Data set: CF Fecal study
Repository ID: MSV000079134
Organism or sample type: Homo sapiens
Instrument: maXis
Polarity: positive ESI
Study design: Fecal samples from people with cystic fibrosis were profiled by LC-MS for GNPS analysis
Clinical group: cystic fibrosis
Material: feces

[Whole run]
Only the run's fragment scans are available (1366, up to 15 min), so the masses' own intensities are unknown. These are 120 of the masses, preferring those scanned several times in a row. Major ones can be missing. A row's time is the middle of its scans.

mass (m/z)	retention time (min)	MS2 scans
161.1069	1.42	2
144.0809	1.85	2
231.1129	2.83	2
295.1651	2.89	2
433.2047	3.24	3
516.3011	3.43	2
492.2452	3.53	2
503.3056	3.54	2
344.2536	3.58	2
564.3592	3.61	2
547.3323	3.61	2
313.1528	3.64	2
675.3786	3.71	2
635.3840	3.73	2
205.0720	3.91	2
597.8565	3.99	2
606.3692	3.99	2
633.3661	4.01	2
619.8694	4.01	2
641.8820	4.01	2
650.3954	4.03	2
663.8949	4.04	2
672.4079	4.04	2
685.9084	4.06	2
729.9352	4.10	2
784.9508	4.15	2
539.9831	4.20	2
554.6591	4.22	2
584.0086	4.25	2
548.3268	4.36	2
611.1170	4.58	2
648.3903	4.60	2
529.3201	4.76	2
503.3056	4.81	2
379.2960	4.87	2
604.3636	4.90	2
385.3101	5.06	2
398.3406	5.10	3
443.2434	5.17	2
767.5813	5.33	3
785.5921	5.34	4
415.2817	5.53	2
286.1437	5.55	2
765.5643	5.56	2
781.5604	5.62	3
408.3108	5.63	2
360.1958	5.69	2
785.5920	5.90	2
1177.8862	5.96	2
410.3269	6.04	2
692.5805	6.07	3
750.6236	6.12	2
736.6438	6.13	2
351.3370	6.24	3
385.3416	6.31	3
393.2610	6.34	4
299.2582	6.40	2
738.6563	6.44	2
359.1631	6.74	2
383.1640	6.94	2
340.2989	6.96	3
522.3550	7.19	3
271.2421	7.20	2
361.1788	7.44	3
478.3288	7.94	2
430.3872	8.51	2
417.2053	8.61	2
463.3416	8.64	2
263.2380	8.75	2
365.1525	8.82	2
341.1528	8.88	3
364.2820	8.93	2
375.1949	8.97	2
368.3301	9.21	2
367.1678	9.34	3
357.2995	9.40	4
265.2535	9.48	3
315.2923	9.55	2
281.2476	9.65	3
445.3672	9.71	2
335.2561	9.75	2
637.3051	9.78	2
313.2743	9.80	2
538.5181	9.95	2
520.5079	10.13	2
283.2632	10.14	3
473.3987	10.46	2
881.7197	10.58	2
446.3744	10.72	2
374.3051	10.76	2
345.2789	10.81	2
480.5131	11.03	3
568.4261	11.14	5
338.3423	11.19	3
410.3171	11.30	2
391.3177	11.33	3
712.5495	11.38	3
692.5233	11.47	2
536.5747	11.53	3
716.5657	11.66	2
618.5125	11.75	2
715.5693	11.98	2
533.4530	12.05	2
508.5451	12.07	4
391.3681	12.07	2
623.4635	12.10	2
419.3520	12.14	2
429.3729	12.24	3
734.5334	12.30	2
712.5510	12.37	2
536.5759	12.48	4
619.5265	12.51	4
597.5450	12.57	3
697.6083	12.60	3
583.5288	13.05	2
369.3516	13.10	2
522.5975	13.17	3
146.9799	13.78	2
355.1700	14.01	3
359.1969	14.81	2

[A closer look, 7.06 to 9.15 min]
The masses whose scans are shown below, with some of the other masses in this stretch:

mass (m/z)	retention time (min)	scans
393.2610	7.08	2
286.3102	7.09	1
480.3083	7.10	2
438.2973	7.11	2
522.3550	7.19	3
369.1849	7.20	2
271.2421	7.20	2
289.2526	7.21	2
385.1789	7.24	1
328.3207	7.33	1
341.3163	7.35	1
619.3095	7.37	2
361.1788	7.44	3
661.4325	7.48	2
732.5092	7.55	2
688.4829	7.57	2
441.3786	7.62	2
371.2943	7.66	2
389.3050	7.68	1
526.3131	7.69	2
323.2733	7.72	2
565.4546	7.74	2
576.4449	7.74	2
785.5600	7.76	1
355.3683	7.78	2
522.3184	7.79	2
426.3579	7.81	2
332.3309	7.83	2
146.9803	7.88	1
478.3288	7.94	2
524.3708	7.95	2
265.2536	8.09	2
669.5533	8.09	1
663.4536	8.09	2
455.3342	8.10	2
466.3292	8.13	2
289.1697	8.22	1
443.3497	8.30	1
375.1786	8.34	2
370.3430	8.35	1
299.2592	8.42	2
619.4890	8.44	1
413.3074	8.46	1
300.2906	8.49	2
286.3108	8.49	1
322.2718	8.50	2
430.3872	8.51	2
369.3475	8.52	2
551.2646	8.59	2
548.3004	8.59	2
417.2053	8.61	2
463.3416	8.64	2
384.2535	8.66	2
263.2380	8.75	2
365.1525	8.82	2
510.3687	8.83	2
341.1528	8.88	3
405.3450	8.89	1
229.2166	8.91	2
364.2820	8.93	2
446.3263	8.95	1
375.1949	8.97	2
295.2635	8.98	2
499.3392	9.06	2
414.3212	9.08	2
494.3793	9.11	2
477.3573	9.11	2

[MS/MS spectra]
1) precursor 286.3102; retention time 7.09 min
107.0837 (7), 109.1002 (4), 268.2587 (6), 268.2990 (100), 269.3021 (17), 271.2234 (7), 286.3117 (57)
Likely formula C18H39NO ([M+H]+, ion C18H40NO+). (p = 0.97).
Assigned peaks:
- 109.1002 C8H13+
- 268.2990 C18H38N+ (H2O lost)
- 286.3117 C18H40NO+ precursor

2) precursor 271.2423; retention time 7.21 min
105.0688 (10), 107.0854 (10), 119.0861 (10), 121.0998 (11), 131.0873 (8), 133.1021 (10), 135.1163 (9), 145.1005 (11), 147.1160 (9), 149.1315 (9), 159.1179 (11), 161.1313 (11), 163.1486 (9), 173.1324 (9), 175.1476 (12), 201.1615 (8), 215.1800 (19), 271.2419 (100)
Ion formula C20H31+; adduct and structure open. (p = 1.00).
Assigned peaks:
- 105.0688 C8H9+
- 107.0854 C8H11+
- 119.0861 C9H11+
- 133.1021 C10H13+
- 135.1163 C10H15+
- 145.1005 C11H13+
- 147.1160 C11H15+
- 149.1315 C11H17+
- 161.1313 C12H17+
- 163.1486 C12H19+
- 173.1324 C13H17+ (C7H14 lost)
- 175.1476 C13H19+ (C7H12 lost)
- 215.1800 C16H23+ (C4H8 lost)
- 271.2419 C20H31+ precursor

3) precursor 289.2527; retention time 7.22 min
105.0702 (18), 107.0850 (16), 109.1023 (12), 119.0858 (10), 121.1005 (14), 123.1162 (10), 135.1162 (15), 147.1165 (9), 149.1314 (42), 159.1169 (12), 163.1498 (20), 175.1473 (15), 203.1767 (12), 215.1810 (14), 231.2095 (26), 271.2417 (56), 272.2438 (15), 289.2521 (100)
Ion formula C20H33O+; adduct and structure open. (p = 1.00). Likely class: Prenol lipids.
Assigned peaks:
- 105.0702 C8H9+
- 107.0850 C8H11+
- 119.0858 C9H11+
- 121.1005 C9H13+
- 123.1162 C9H15+
- 135.1162 C10H15+
- 147.1165 C11H15+
- 149.1314 C11H17+
- 159.1169 C12H15+
- 175.1473 C13H19+
- 231.2095 C17H27+ (C3H6O lost)
- 271.2417 C20H31+ (H2O lost)
- 289.2521 C20H33O+ precursor

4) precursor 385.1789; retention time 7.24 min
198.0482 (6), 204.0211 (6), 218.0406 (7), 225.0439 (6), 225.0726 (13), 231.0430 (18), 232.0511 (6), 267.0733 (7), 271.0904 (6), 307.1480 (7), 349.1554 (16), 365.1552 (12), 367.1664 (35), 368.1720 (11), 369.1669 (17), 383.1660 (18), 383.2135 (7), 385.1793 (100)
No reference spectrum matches. No confident formula. Losses from the precursor: H2O to 367.1664.

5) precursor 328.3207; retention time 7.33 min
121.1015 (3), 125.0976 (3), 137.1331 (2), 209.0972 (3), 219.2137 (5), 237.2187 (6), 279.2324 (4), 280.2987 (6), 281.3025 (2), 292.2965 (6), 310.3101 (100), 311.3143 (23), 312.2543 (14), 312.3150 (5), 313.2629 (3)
Ion formula C20H42NO2+; adduct and structure open. (p = 0.98).
Structure candidates for C20H41NO2 [M+H]+, most likely first:
- 0.10 N,N-Dimethylsphingosine, CCCCCCCCCCCCCC=CC(O)C(CO)N(C)C
- 0.90 not listed
Assigned peaks:
- 280.2987 C19H38N+ (CH4O2 lost)
- 310.3101 C20H40NO+ (H2O lost)

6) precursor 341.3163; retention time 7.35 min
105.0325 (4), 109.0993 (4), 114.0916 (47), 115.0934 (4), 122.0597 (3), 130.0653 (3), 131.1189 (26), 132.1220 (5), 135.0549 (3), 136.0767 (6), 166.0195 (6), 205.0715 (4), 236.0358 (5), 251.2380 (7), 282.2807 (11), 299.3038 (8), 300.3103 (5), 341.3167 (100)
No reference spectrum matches. No confident formula. By mass alone: 130.0653 C9H8N+, 114.0916 C6H12NO+.

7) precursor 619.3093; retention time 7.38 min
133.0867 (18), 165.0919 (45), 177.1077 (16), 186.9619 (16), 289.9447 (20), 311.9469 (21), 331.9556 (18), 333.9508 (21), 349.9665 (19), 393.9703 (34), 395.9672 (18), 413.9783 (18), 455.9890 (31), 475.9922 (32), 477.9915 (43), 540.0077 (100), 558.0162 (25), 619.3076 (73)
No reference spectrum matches. No confident formula. By mass alone: 165.0919 C10H13O2+, 133.0867 C6H13O3+. Often a marker: 133.0867 (polyethylene glycol unit); isomers are possible.

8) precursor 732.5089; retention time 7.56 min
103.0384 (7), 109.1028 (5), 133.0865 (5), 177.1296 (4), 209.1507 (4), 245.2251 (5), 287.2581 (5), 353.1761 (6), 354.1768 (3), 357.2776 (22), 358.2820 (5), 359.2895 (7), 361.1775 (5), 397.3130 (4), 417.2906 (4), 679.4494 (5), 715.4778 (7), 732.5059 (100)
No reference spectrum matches. No confident formula. By mass alone: 133.0865 C6H13O3+, 103.0384 C4H7O3+. Often a marker: 133.0865 (polyethylene glycol unit); isomers are possible.

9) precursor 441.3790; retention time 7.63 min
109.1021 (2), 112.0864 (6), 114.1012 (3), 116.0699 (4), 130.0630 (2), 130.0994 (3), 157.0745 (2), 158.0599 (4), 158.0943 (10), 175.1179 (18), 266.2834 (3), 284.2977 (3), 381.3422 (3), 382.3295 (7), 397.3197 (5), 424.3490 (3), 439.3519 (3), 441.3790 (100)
Level 3: C24H48N4O3 | [M+H]+ | CCCCCCCCCCCCCCCCCC(=O)NC(CCCN=C(N)N)C(=O)O or isomer Branching and double-bond position are not determined by this spectrum.
Assigned peaks:
- 109.1021 C8H13+
- 112.0864 C5H10N3+
- 116.0699 C5H10NO2+
- 175.1179 C6H15N4O2+
- 441.3790 C24H49N4O3+ precursor

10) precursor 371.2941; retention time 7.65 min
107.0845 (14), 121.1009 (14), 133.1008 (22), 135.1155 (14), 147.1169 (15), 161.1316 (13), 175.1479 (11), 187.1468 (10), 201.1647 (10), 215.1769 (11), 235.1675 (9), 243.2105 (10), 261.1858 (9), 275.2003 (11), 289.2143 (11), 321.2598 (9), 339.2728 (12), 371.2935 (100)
Ion formula C25H39O2+; adduct and structure open. (p = 1.00).
Assigned peaks:
- 107.0845 C8H11+
- 121.1009 C9H13+
- 133.1008 C10H13+
- 147.1169 C11H15+
- 161.1316 C12H17+
- 175.1479 C13H19+
- 187.1468 C14H19+
- 201.1647 C15H21+
- 243.2105 C18H27+
- 261.1858 C17H25O2+
- 275.2003 C18H27O2+ (C7H12 lost)
- 289.2143 C19H29O2+ (C6H10 lost)
- 371.2935 C25H39O2+ precursor

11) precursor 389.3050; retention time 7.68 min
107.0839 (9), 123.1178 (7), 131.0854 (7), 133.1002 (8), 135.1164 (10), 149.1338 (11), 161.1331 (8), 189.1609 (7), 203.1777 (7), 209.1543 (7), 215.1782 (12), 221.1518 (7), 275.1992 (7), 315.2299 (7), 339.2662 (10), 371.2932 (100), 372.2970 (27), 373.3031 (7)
Ion formula C25H41O3+; adduct and structure open. (p = 0.99). Likely class: Steroids and steroid derivatives.
Assigned peaks:
- 131.0854 C10H11+
- 133.1002 C10H13+
- 135.1164 C10H15+
- 161.1331 C12H17+
- 209.1543 C13H21O2+
- 215.1782 C16H23+
- 275.1992 C18H27O2+
- 315.2299 C21H31O2+ (C4H10O lost)
- 339.2662 C24H35O+
- 371.2932 C25H39O2+ (H2O lost)

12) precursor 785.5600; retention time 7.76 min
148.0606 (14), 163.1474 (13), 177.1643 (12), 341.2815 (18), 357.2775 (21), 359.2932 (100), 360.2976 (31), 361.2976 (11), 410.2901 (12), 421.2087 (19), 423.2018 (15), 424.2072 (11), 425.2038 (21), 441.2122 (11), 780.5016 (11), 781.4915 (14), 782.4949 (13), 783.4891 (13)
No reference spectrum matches. No confident formula. By mass alone: 163.1474 C12H19+.

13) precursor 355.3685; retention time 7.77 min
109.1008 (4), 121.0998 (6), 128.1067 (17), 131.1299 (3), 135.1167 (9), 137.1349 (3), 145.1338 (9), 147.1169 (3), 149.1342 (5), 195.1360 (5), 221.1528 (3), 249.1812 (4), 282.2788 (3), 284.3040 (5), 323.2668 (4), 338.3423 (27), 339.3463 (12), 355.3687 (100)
Ion formula C22H47N2O+; adduct and structure open. (p = 0.92).
Assigned peaks:
- 109.1008 C8H13+
- 128.1067 C7H14NO+
- 135.1167 C10H15+
- 145.1338 C7H17N2O+
- 147.1169 C11H15+
- 282.2788 C18H36NO+ (C4H11N lost)
- 338.3423 C22H44NO+ (NH3 lost)
- 355.3687 C22H47N2O+ precursor

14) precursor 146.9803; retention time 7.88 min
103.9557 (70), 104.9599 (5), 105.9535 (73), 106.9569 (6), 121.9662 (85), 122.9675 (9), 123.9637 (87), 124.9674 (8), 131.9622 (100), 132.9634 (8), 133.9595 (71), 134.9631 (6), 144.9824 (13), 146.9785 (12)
Reads as inorganic or metal-containing ion. (p = 0.80)

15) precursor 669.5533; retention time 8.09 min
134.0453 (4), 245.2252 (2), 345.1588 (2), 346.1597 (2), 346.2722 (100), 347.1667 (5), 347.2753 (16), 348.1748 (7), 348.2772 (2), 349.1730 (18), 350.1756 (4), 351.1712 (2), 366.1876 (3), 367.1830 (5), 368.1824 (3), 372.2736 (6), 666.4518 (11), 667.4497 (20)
Best ion formula, uncertain: C40H74N2NaO4+. Another ion of the same compound would help confirm this. (p = 0.64)

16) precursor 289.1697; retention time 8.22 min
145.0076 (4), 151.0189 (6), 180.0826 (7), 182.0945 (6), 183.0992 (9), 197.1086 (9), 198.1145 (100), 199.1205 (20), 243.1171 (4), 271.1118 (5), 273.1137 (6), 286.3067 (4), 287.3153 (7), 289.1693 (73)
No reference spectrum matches. Ranked ion formulas (unconfirmed): C20H21N2+ 0.56. If right, neutral C20H20N2, [M+H]+.

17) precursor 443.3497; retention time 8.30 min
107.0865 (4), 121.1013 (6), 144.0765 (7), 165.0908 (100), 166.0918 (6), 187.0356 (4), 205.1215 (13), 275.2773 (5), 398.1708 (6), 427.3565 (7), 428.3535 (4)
Ion formula C29H47O3+; adduct and structure open. (p = 1.00).
Structure candidates, most likely first:
- 0.09 13'-carboxy-alpha-tocopherol, Cc1c(C)c2c(c(C)c1O)CCC(C)(CCCC(C)CCCC(C)CCCC(C)C(=O)O)O2 as [M+H-H2O]+
- 0.06 CC(C)=CCCC(C)=CCCC(C)=CCCC(C)(O)CCc1c(C)c(C)c(O)c(O)c1C as [M+H]+
- 0.06 CC(C)=CCCC(C)=CCCC(C)=CCCC(C)(O)CCc1c(C)c(O)c(C)c(C)c1O as [M+H]+
- 0.05 CC(C)=CCCC(C)=CCCC(C)=CCCC(C)(O)CCc1c(C)c(C)c(C)c(O)c1O as [M+H]+
- 0.74 not listed
Assigned peaks:
- 121.1013 C9H13+
- 165.0908 C10H13O2+
- 205.1215 C13H17O2+

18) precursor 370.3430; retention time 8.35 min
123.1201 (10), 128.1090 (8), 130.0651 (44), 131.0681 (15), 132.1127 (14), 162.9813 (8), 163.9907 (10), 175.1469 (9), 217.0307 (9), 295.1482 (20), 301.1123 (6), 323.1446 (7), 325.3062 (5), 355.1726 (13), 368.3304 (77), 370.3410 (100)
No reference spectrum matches. No confident formula. By mass alone: 132.1127 C5H14N3O+, 130.0651 C9H8N+. Often a marker: 130.0651 (indole methylene); isomers are possible.

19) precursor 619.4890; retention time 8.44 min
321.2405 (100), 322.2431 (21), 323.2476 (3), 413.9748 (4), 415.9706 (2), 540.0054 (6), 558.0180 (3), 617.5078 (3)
Ion formula C36H68NaO6+; adduct and structure open. (p = 0.90)

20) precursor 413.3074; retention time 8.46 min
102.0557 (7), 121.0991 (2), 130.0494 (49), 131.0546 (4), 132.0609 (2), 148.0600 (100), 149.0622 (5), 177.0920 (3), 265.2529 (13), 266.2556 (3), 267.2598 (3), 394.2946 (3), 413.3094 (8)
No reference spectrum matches. No confident formula. By mass alone: 130.0494 C5H8NO3+, 102.0557 C4H8NO2+.

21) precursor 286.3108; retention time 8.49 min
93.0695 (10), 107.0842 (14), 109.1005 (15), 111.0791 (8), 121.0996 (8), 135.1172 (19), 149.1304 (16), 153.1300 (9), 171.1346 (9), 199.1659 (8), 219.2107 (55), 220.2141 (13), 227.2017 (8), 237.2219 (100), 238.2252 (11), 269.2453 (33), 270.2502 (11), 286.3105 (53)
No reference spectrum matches. No confident formula.

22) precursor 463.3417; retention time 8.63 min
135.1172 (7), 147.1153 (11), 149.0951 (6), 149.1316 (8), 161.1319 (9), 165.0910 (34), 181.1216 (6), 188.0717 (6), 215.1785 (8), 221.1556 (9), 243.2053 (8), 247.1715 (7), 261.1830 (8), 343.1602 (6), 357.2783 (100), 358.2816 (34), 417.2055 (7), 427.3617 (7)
Likely formula C28H46O5 ([M+H]+, ion C28H47O5+). (p = 0.79).
Structure candidates for C28H46O5 [M+H]+, most likely first:
- 0.40 CC(C)C(=O)OC1CCC2(C)C(CCC3C2CC(O)C2(C)C(C(C)CCC(=O)O)CCC32)C1
- 0.60 not listed
Assigned peaks:
- 135.1172 C10H15+
- 149.0951 C10H13O+
- 149.1316 C11H17+
- 161.1319 C12H17+
- 165.0910 C10H13O2+
- 181.1216 C11H17O2+
- 215.1785 C16H23+
- 261.1830 C17H25O2+
- 357.2783 C24H37O2+

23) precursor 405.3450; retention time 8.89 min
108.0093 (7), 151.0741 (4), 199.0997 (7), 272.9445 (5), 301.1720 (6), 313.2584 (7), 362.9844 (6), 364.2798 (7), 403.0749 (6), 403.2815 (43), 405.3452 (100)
Best ion formula, uncertain: C23H46N2NaO2+. Another ion of the same compound would help confirm this.

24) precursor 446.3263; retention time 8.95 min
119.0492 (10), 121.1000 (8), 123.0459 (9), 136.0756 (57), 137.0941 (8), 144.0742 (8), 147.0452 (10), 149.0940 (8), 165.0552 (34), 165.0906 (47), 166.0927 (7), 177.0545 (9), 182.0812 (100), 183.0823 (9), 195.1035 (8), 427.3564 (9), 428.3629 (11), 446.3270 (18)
Ion formula C27H44NO4+; adduct and structure open. (p = 1.00).
Assigned peaks:
- 119.0492 C8H7O+
- 136.0756 C8H10NO+
- 165.0552 C9H9O3+
- 165.0906 C10H13O2+
- 177.0545 C10H9O3+
- 182.0812 C9H12NO3+
- 446.3270 C27H44NO4+ precursor

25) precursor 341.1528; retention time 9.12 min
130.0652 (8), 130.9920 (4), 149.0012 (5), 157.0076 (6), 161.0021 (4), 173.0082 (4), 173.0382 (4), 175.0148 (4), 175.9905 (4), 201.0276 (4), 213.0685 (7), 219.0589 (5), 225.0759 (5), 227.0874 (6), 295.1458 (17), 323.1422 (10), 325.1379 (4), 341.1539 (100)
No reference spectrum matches. No confident formula. Losses from the precursor: H2O to 323.1422, CH2O2 to 295.1458. By mass alone: 130.0652 C9H8N+. Often a marker: 130.0652 (indole methylene); isomers are possible.

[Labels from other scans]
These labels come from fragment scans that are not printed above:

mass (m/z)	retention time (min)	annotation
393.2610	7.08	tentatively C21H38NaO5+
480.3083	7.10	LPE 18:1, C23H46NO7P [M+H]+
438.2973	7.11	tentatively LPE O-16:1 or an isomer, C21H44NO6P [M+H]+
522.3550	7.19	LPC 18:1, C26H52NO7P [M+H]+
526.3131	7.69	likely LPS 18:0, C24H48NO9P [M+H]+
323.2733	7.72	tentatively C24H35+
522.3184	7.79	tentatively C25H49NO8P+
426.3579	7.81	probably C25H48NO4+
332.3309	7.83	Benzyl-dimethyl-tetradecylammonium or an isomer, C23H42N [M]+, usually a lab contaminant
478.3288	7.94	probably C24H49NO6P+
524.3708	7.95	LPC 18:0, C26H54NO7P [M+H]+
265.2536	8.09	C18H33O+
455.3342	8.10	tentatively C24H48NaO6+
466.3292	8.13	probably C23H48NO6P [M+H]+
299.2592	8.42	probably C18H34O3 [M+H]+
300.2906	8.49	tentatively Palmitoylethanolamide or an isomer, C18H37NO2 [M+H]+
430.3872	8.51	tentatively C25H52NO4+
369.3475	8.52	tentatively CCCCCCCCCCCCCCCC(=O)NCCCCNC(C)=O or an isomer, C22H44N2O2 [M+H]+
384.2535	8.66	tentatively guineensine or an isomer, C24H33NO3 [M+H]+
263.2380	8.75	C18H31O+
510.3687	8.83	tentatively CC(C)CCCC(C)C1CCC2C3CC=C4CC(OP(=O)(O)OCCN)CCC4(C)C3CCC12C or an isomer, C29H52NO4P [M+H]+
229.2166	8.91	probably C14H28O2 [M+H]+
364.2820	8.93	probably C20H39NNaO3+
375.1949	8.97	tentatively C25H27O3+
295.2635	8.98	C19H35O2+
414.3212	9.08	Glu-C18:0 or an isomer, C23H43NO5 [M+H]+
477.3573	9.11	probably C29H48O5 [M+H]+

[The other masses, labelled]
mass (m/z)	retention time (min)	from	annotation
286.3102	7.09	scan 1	probably C18H39NO [M+H]+
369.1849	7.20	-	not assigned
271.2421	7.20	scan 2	C20H31+
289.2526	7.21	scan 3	C20H33O+
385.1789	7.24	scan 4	not assigned
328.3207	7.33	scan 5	C20H42NO2+
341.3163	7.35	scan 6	not assigned
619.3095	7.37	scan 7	not assigned
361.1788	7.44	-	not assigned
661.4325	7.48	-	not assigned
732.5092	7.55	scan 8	not assigned
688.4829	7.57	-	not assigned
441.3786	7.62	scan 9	tentatively CCCCCCCCCCCCCCCCCC(=O)NC(CCCN=C(N)N)C(=O)O or an isomer, C24H48N4O3 [M+H]+
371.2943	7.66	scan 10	C25H39O2+
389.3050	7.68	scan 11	C25H41O3+
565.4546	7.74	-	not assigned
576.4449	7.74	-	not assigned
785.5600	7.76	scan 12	not assigned
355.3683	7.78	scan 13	C22H47N2O+
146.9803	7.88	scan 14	probably an inorganic or metal-containing ion
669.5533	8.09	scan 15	tentatively C40H74N2NaO4+
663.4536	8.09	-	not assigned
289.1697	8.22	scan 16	not assigned
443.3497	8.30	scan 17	C29H47O3+
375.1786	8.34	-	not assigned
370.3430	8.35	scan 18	not assigned
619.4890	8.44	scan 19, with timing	probably [2M+Na]+ of the molecule that gives 299.2592 (C18H34O3)
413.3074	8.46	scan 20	not assigned
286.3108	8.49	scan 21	not assigned
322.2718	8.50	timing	probably [M+Na]+ of the molecule that gives 300.2906 (tentatively Palmitoylethanolamide or an isomer)
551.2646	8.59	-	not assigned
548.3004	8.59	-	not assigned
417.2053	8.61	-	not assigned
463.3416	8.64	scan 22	probably C28H46O5 [M+H]+
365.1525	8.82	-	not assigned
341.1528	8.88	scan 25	not assigned
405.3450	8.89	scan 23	tentatively C23H46N2NaO2+
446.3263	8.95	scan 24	C27H44NO4+
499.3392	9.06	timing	probably [M+Na]+ of the molecule that gives 477.3573 (C29H48O5)
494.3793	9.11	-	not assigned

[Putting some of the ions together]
- At 8.42 min, 2 masses probably come from one molecule, C18H34O3: 299.2592 [M+H]+ and 619.4890 [2M+Na]+.
- At 8.49 min, 2 masses probably come from one molecule, tentatively Palmitoylethanolamide or an isomer (C18H37NO2): 300.2906 [M+H]+ and 322.2718 [M+Na]+.
- At 9.11 min, 2 masses probably come from one molecule, C29H48O5: 477.3573 [M+H]+ and 499.3392 [M+Na]+.